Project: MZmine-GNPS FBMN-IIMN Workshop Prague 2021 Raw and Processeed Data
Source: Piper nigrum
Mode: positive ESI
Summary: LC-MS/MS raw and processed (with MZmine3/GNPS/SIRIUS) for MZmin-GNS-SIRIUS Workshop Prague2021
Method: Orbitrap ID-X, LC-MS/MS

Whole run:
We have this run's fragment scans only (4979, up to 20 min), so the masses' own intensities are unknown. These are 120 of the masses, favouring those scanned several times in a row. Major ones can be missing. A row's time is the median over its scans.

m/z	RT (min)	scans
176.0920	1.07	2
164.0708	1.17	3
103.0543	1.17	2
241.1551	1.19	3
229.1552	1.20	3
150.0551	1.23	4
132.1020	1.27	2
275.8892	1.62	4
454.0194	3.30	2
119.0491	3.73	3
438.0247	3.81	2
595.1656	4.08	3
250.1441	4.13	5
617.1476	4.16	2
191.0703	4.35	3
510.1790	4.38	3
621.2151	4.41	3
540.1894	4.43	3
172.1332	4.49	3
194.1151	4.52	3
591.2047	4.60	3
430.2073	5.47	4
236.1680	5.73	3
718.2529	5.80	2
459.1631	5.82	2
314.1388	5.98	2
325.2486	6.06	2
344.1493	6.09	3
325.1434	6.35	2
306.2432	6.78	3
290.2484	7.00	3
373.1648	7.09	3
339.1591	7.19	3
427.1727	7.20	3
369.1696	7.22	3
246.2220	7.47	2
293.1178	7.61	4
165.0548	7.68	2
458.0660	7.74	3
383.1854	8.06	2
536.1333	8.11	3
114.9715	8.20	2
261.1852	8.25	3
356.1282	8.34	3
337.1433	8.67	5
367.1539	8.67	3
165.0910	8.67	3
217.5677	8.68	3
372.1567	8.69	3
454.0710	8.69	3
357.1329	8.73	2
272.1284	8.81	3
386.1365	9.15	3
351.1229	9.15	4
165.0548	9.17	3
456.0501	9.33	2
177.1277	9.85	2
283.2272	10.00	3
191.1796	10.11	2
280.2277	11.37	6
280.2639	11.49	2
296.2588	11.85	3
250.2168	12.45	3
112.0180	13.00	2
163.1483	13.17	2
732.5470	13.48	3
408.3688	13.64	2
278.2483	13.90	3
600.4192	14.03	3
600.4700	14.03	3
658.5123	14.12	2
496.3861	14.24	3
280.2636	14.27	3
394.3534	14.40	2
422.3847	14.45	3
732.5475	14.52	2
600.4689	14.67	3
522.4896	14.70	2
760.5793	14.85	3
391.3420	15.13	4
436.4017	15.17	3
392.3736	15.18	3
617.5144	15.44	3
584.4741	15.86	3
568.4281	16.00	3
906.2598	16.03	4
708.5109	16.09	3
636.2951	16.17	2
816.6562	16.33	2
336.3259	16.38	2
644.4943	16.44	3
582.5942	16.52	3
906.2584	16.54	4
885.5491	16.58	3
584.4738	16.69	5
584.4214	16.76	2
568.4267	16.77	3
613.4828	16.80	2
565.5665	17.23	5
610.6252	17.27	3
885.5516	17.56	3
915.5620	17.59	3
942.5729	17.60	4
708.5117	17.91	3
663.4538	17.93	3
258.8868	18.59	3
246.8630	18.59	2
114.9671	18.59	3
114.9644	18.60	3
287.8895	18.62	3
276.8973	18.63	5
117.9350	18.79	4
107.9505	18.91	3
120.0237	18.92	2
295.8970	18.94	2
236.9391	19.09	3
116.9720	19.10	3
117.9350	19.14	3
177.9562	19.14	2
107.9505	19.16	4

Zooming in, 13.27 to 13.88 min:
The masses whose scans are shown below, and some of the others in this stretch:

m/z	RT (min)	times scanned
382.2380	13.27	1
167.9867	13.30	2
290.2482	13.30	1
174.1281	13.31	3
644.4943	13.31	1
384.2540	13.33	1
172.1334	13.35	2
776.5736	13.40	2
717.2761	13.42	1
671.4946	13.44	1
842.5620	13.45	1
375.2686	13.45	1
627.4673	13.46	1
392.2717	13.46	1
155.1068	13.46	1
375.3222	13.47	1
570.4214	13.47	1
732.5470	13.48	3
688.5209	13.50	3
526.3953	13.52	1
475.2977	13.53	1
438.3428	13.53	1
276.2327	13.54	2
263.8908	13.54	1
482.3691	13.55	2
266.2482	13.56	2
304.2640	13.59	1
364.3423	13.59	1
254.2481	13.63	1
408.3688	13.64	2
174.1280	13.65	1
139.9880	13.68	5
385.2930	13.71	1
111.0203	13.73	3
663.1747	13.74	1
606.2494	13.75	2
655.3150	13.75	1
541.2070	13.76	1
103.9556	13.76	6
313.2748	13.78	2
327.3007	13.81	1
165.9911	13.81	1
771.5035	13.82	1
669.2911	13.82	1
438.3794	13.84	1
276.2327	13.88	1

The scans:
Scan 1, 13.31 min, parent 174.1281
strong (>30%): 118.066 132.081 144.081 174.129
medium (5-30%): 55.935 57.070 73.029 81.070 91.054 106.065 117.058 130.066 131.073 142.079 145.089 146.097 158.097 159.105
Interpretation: Ion C12H16N+, likely [M+H]+ of C12H15N; structure open. This scan alone may not settle the call.
Possible structures for C12H15N [M+H]+ (probability): 2,2,4-Trimethyl-1,2-dihydroquinoline, CC1=CC(C)(C)Nc2ccccc21, p=0.41; 2,2,3-trimethyl-1H-quinoline, CC1=Cc2ccccc2NC1(C)C, p=0.05; not listed, p=0.54
Peaks: m/z 174.129 C12H16N+ precursor; m/z 144.081 C10H10N+ (C2H6 lost); m/z 132.081 C9H10N+ (C3H6 lost); m/z 131.073 C9H9N+•; m/z 130.066 C9H8N+ (C3H8 lost); m/z 118.066 C8H8N+ (C4H8 lost); m/z 117.058 C8H7N+•; m/z 106.065 C7H8N+ (C5H8 lost); m/z 91.054 C7H7+ (C5H9N lost); m/z 81.070 C6H9+ (C6H7N lost); m/z 57.070 C4H9+

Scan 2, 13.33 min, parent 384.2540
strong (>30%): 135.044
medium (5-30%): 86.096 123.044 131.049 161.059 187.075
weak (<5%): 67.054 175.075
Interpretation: guineensine, C24H33NO3, [M+H]+, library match (level 2). SMILES CC(C)CNC(=O)C=CC=CCCCCCCC=Cc1ccc2c(c1)OCO2 Branching and double-bond position are not determined by this spectrum.
Peaks: m/z 187.075 C12H11O2+; m/z 175.075 C11H11O2+; m/z 161.059 C10H9O2+; m/z 135.044 C8H7O2+; m/z 131.049 C9H7O+; m/z 123.044 C7H7O2+; m/z 86.096 C5H12N+; m/z 67.054 C5H7+

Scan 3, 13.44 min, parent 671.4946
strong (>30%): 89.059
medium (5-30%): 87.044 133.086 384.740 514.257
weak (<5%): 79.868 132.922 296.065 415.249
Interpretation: Ion C34H71O12+, likely [M+H]+ of C34H70O12; structure open.
Possible structures for C34H70O12 [M+H]+ (probability): CCCCCCCCCCCCOCCOCCOCCOCCOCCOCCOCCOCCOCCOCCOCCO, p=0.46; not listed, p=0.54
Peaks: m/z 133.086 C6H13O3+; m/z 89.059 C4H9O2+; m/z 87.044 C4H7O2+

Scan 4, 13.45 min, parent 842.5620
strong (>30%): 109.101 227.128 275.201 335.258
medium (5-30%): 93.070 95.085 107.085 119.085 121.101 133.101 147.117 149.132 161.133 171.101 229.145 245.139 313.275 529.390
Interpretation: By mass alone: 171.101 C9H15O3+, 161.133 C12H17+, 149.132 C11H17+, 147.117 C11H15+, 133.101 C10H13+, 121.101 C9H13+, 119.085 C9H11+, 109.101 C8H13+, 107.085 C8H11+, 95.085 C7H11+, 93.070 C7H9+. No confident formula. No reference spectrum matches.

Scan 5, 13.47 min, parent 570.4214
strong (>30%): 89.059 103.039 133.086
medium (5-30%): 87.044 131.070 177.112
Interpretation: Ion C28H60NO10+, likely [M+NH4]+ of C28H56O10; structure open.
Possible structures for C28H56O10 [M+NH4]+ (probability): CCCCCCCCCCCCOC(=O)COCCOCCOCCOCCOCCOCCOCCO (in silico), p=0.12; CCCCCCCCCCCCOCCOCCOCCOCCOCCOCCOCCOCC(=O)O, p=0.05; not listed, p=0.83
Peaks: m/z 177.112 C8H17O4+; m/z 133.086 C6H13O3+; m/z 131.070 C6H11O3+; m/z 103.039 C4H7O3+; m/z 89.059 C4H9O2+; m/z 87.044 C4H7O2+

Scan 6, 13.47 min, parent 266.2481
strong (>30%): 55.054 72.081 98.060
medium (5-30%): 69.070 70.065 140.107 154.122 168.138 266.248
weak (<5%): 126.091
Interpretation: The ion is C17H32NO+.
Peaks: m/z 266.248 C17H32NO+ precursor; m/z 168.138 C10H18NO+ (C7H14 lost); m/z 154.122 C9H16NO+; m/z 140.107 C8H14NO+; m/z 126.091 C7H12NO+; m/z 98.060 C5H8NO+; m/z 72.081 C4H10N+; m/z 70.065 C4H8N+; m/z 69.070 C5H9+; m/z 55.054 C4H7+

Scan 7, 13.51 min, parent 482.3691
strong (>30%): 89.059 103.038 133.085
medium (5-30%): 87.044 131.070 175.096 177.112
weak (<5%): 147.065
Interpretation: Ion C24H52NO8+, likely [M+NH4]+ of C24H48O8; structure open. Likely class: Carboxylic acids and derivatives.
Peaks: m/z 177.112 C8H17O4+; m/z 175.096 C8H15O4+; m/z 147.065 C6H11O4+; m/z 133.085 C6H13O3+; m/z 131.070 C6H11O3+; m/z 103.038 C4H7O3+; m/z 89.059 C4H9O2+; m/z 87.044 C4H7O2+

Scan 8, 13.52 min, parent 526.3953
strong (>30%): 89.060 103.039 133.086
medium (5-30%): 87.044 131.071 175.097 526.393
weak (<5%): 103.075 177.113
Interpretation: Ion C26H56NO9+, likely [M+NH4]+ of C26H52O9; structure open.
Possible structures for C26H52O9 [M+NH4]+ (probability): CCCCCCCCCCCCOCCOCCOCCOCCOCCOCCOCC(=O)O, p=0.24; not listed, p=0.76
Peaks: m/z 526.393 C26H56NO9+ precursor; m/z 133.086 C6H13O3+; m/z 131.071 C6H11O3+; m/z 103.075 C5H11O2+; m/z 103.039 C4H7O3+; m/z 89.060 C4H9O2+; m/z 87.044 C4H7O2+

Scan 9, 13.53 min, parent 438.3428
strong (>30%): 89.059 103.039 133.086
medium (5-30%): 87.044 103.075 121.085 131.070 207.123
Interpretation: Ion C22H48NO7+, likely [M+NH4]+ of C22H44O7; structure open. Likely class: Carboxylic acids and derivatives.
Possible structures for C22H44O7 [M+NH4]+ (probability): CCCCCCCCCCCCOC(=O)COCCOCCOCCOCCO (in silico), p=0.12; 3,6,9,12,15-Pentaoxaheptacosanoicacid, CCCCCCCCCCCCOCCOCCOCCOCCOCC(=O)O, p=0.05; not listed, p=0.83
Peaks: m/z 207.123 C9H19O5+; m/z 133.086 C6H13O3+; m/z 131.070 C6H11O3+; m/z 121.085 C5H13O3+; m/z 103.075 C5H11O2+; m/z 103.039 C4H7O3+; m/z 89.059 C4H9O2+; m/z 87.044 C4H7O2+

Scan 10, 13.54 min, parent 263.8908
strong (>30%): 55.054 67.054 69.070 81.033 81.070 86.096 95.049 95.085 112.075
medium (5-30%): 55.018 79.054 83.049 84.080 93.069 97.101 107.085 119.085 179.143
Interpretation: By mass alone: 55.054 C4H7+, 55.018 C3H3O+. No confident formula. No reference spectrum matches.

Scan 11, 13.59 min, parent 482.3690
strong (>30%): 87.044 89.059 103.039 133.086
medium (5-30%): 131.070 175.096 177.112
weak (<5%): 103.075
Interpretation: Ion C24H52NO8+, likely [M+NH4]+ of C24H48O8; structure open. Likely class: Carboxylic acids and derivatives.
Peaks: m/z 177.112 C8H17O4+; m/z 175.096 C8H15O4+; m/z 133.086 C6H13O3+; m/z 131.070 C6H11O3+; m/z 103.075 C5H11O2+; m/z 103.039 C4H7O3+; m/z 89.059 C4H9O2+; m/z 87.044 C4H7O2+

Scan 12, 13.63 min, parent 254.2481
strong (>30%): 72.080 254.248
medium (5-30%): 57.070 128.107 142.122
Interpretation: The ion is C16H32NO+. Likely class: Pyrrolidines.
Peaks: m/z 254.248 C16H32NO+ precursor; m/z 142.122 C8H16NO+; m/z 128.107 C7H14NO+; m/z 72.080 C4H10N+; m/z 57.070 C4H9+

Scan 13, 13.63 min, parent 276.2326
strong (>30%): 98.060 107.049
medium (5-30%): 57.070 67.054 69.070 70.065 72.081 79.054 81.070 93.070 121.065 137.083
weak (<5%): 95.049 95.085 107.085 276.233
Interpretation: The ion is C18H30NO+. Likely class: Pyrrolidines.
Peaks: m/z 276.233 C18H30NO+ precursor; m/z 137.083 C8H11NO+•; m/z 121.065 C8H9O+; m/z 107.085 C8H11+; m/z 107.049 C7H7O+; m/z 98.060 C5H8NO+; m/z 95.085 C7H11+; m/z 95.049 C6H7O+; m/z 93.070 C7H9+; m/z 81.070 C6H9+; m/z 79.054 C6H7+; m/z 72.081 C4H10N+; m/z 70.065 C4H8N+; m/z 69.070 C5H9+; m/z 67.054 C5H7+; m/z 57.070 C4H9+

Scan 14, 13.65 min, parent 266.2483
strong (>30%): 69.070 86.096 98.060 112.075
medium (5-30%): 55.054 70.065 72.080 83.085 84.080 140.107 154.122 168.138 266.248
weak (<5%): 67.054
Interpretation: The ion is C17H32NO+. Likely class: Piperidines.
Peaks: m/z 266.248 C17H32NO+ precursor; m/z 168.138 C10H18NO+ (C7H14 lost); m/z 154.122 C9H16NO+; m/z 140.107 C8H14NO+; m/z 112.075 C6H10NO+; m/z 98.060 C5H8NO+; m/z 86.096 C5H12N+; m/z 84.080 C5H10N+; m/z 83.085 C6H11+; m/z 72.080 C4H10N+; m/z 70.065 C4H8N+; m/z 69.070 C5H9+; m/z 67.054 C5H7+; m/z 55.054 C4H7+

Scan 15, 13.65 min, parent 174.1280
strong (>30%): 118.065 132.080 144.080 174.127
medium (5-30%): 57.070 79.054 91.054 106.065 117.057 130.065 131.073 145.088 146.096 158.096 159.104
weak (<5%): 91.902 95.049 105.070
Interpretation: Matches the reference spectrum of 2,2,4-Trimethyl-1,2-dihydroquinoline. Formula C12H15N, ion [M+H]+, structure CC1(C)C=C(C)c2ccccc2N1.
Peaks: m/z 174.127 C12H16N+ precursor; m/z 159.104 C11H13N+•; m/z 158.096 C11H12N+ (CH4 lost); m/z 146.096 C10H12N+ (C2H4 lost); m/z 145.088 C10H11N+•; m/z 144.080 C10H10N+ (C2H6 lost); m/z 132.080 C9H10N+ (C3H6 lost); m/z 131.073 C9H9N+•; m/z 130.065 C9H8N+ (C3H8 lost); m/z 118.065 C8H8N+ (C4H8 lost); m/z 117.057 C8H7N+•; m/z 106.065 C7H8N+ (C5H8 lost); m/z 105.070 C8H9+ (C4H7N lost); m/z 91.054 C7H7+ (C5H9N lost); m/z 79.054 C6H7+ (C6H9N lost); m/z 57.070 C4H9+

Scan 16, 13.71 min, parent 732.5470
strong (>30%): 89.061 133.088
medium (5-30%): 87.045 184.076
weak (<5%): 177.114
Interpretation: Best ion formula, uncertain: C36H78NO13+. This scan alone may not settle the call.

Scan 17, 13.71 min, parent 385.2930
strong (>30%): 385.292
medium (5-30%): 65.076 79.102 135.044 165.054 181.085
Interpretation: Best ion formula, uncertain: C20H42NaO5+. This ion alone may not settle the call.

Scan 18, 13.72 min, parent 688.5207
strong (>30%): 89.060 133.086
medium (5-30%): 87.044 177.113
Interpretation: Ion C34H74NO12+, likely [M+NH4]+ of C34H70O12; structure open. Likely class: Organooxygen compounds.
Possible structures for C34H70O12 [M+NH4]+ (probability): CCCCCCCCCCCCOCCOCCOCCOCCOCCOCCOCCOCCOCCOCCOCCO, p=0.36; CCCCCCCCCCC(C)OCCOCCOCCOCCOCCOCCOCCOCCOCCOCCOCCO (in silico), p=0.04; not listed, p=0.60
Peaks: m/z 133.086 C6H13O3+; m/z 89.060 C4H9O2+; m/z 87.044 C4H7O2+

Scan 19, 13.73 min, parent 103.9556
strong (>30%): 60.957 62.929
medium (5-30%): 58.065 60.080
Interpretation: Likely inorganic or metal-containing ion.

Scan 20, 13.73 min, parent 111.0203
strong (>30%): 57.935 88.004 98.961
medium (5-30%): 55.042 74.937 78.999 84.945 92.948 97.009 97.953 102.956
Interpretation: Likely inorganic or metal-containing ion.

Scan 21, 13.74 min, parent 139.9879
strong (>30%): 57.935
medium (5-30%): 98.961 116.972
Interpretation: Likely inorganic or metal-containing ion.

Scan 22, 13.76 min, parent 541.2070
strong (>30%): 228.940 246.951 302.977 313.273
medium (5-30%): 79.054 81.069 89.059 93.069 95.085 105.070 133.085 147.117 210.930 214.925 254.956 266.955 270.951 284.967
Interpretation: By mass alone: 147.117 C11H15+, 133.085 C6H13O3+, 105.070 C8H9+, 95.085 C7H11+, 93.069 C7H9+, 89.059 C4H9O2+, 81.069 C6H9+, 79.054 C6H7+. Candidate ion formulas, none certain: C23H39KN2O8P+ 0.10. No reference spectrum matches.

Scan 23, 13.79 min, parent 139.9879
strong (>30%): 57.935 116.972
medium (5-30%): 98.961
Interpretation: Likely inorganic or metal-containing ion.

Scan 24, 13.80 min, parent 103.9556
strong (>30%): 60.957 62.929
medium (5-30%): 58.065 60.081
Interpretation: Likely inorganic or metal-containing ion.

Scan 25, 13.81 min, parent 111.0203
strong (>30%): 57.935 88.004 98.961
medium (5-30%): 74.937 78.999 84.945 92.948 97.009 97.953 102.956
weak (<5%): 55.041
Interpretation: Likely inorganic or metal-containing ion.

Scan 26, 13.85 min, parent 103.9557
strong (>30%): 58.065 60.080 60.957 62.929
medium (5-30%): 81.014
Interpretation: Likely inorganic or metal-containing ion.

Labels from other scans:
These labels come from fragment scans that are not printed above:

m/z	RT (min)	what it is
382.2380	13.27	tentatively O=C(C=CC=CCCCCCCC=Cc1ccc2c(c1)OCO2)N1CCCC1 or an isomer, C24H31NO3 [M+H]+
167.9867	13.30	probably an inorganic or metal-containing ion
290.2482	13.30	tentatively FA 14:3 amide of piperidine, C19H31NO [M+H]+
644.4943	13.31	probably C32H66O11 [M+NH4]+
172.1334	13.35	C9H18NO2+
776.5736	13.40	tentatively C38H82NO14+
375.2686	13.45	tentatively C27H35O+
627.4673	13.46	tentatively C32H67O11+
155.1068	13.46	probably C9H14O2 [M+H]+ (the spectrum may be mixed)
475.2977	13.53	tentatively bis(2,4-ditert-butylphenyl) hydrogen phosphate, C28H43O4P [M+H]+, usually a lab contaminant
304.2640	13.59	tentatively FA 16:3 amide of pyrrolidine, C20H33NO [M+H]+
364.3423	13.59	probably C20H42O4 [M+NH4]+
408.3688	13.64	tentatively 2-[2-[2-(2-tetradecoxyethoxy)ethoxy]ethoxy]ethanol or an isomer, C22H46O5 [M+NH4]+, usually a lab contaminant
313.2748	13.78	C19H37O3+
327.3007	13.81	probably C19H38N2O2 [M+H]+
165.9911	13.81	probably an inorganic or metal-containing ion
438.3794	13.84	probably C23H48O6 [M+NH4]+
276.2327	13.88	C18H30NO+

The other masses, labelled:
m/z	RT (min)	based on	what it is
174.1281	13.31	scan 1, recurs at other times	probably C12H15N [M+H]+ (perhaps background, or a peak's tail)
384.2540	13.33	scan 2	putatively guineensine or an isomer, C24H33NO3 [M+H]+
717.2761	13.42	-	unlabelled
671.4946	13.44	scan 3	probably C34H70O12 [M+H]+
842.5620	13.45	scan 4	unlabelled
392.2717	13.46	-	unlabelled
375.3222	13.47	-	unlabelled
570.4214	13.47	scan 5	probably C28H56O10 [M+NH4]+
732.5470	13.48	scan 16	tentatively C36H78NO13+
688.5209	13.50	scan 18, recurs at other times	probably C34H70O12 [M+NH4]+ (perhaps background, or a peak's tail)
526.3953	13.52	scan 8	probably C26H52O9 [M+NH4]+
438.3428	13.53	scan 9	probably C22H44O7 [M+NH4]+
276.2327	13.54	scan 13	C18H30NO+
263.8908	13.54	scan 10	unlabelled
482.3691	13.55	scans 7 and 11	probably C24H48O8 [M+NH4]+
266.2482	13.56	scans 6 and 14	C17H32NO+
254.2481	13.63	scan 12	C16H32NO+
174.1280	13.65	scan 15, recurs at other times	putatively 2,2,4-Trimethyl-1,2-dihydroquinoline, C12H15N [M+H]+, usually a lab contaminant (perhaps background, or a peak's tail)
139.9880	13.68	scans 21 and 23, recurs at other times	probably an inorganic or metal-containing ion (perhaps background, or a peak's tail)
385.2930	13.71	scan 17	tentatively C20H42NaO5+
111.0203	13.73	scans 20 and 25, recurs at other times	probably an inorganic or metal-containing ion (perhaps background, or a peak's tail)
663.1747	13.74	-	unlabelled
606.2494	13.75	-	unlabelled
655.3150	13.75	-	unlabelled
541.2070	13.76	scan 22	unlabelled
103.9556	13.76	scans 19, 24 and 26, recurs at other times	probably an inorganic or metal-containing ion (perhaps background, or a peak's tail)
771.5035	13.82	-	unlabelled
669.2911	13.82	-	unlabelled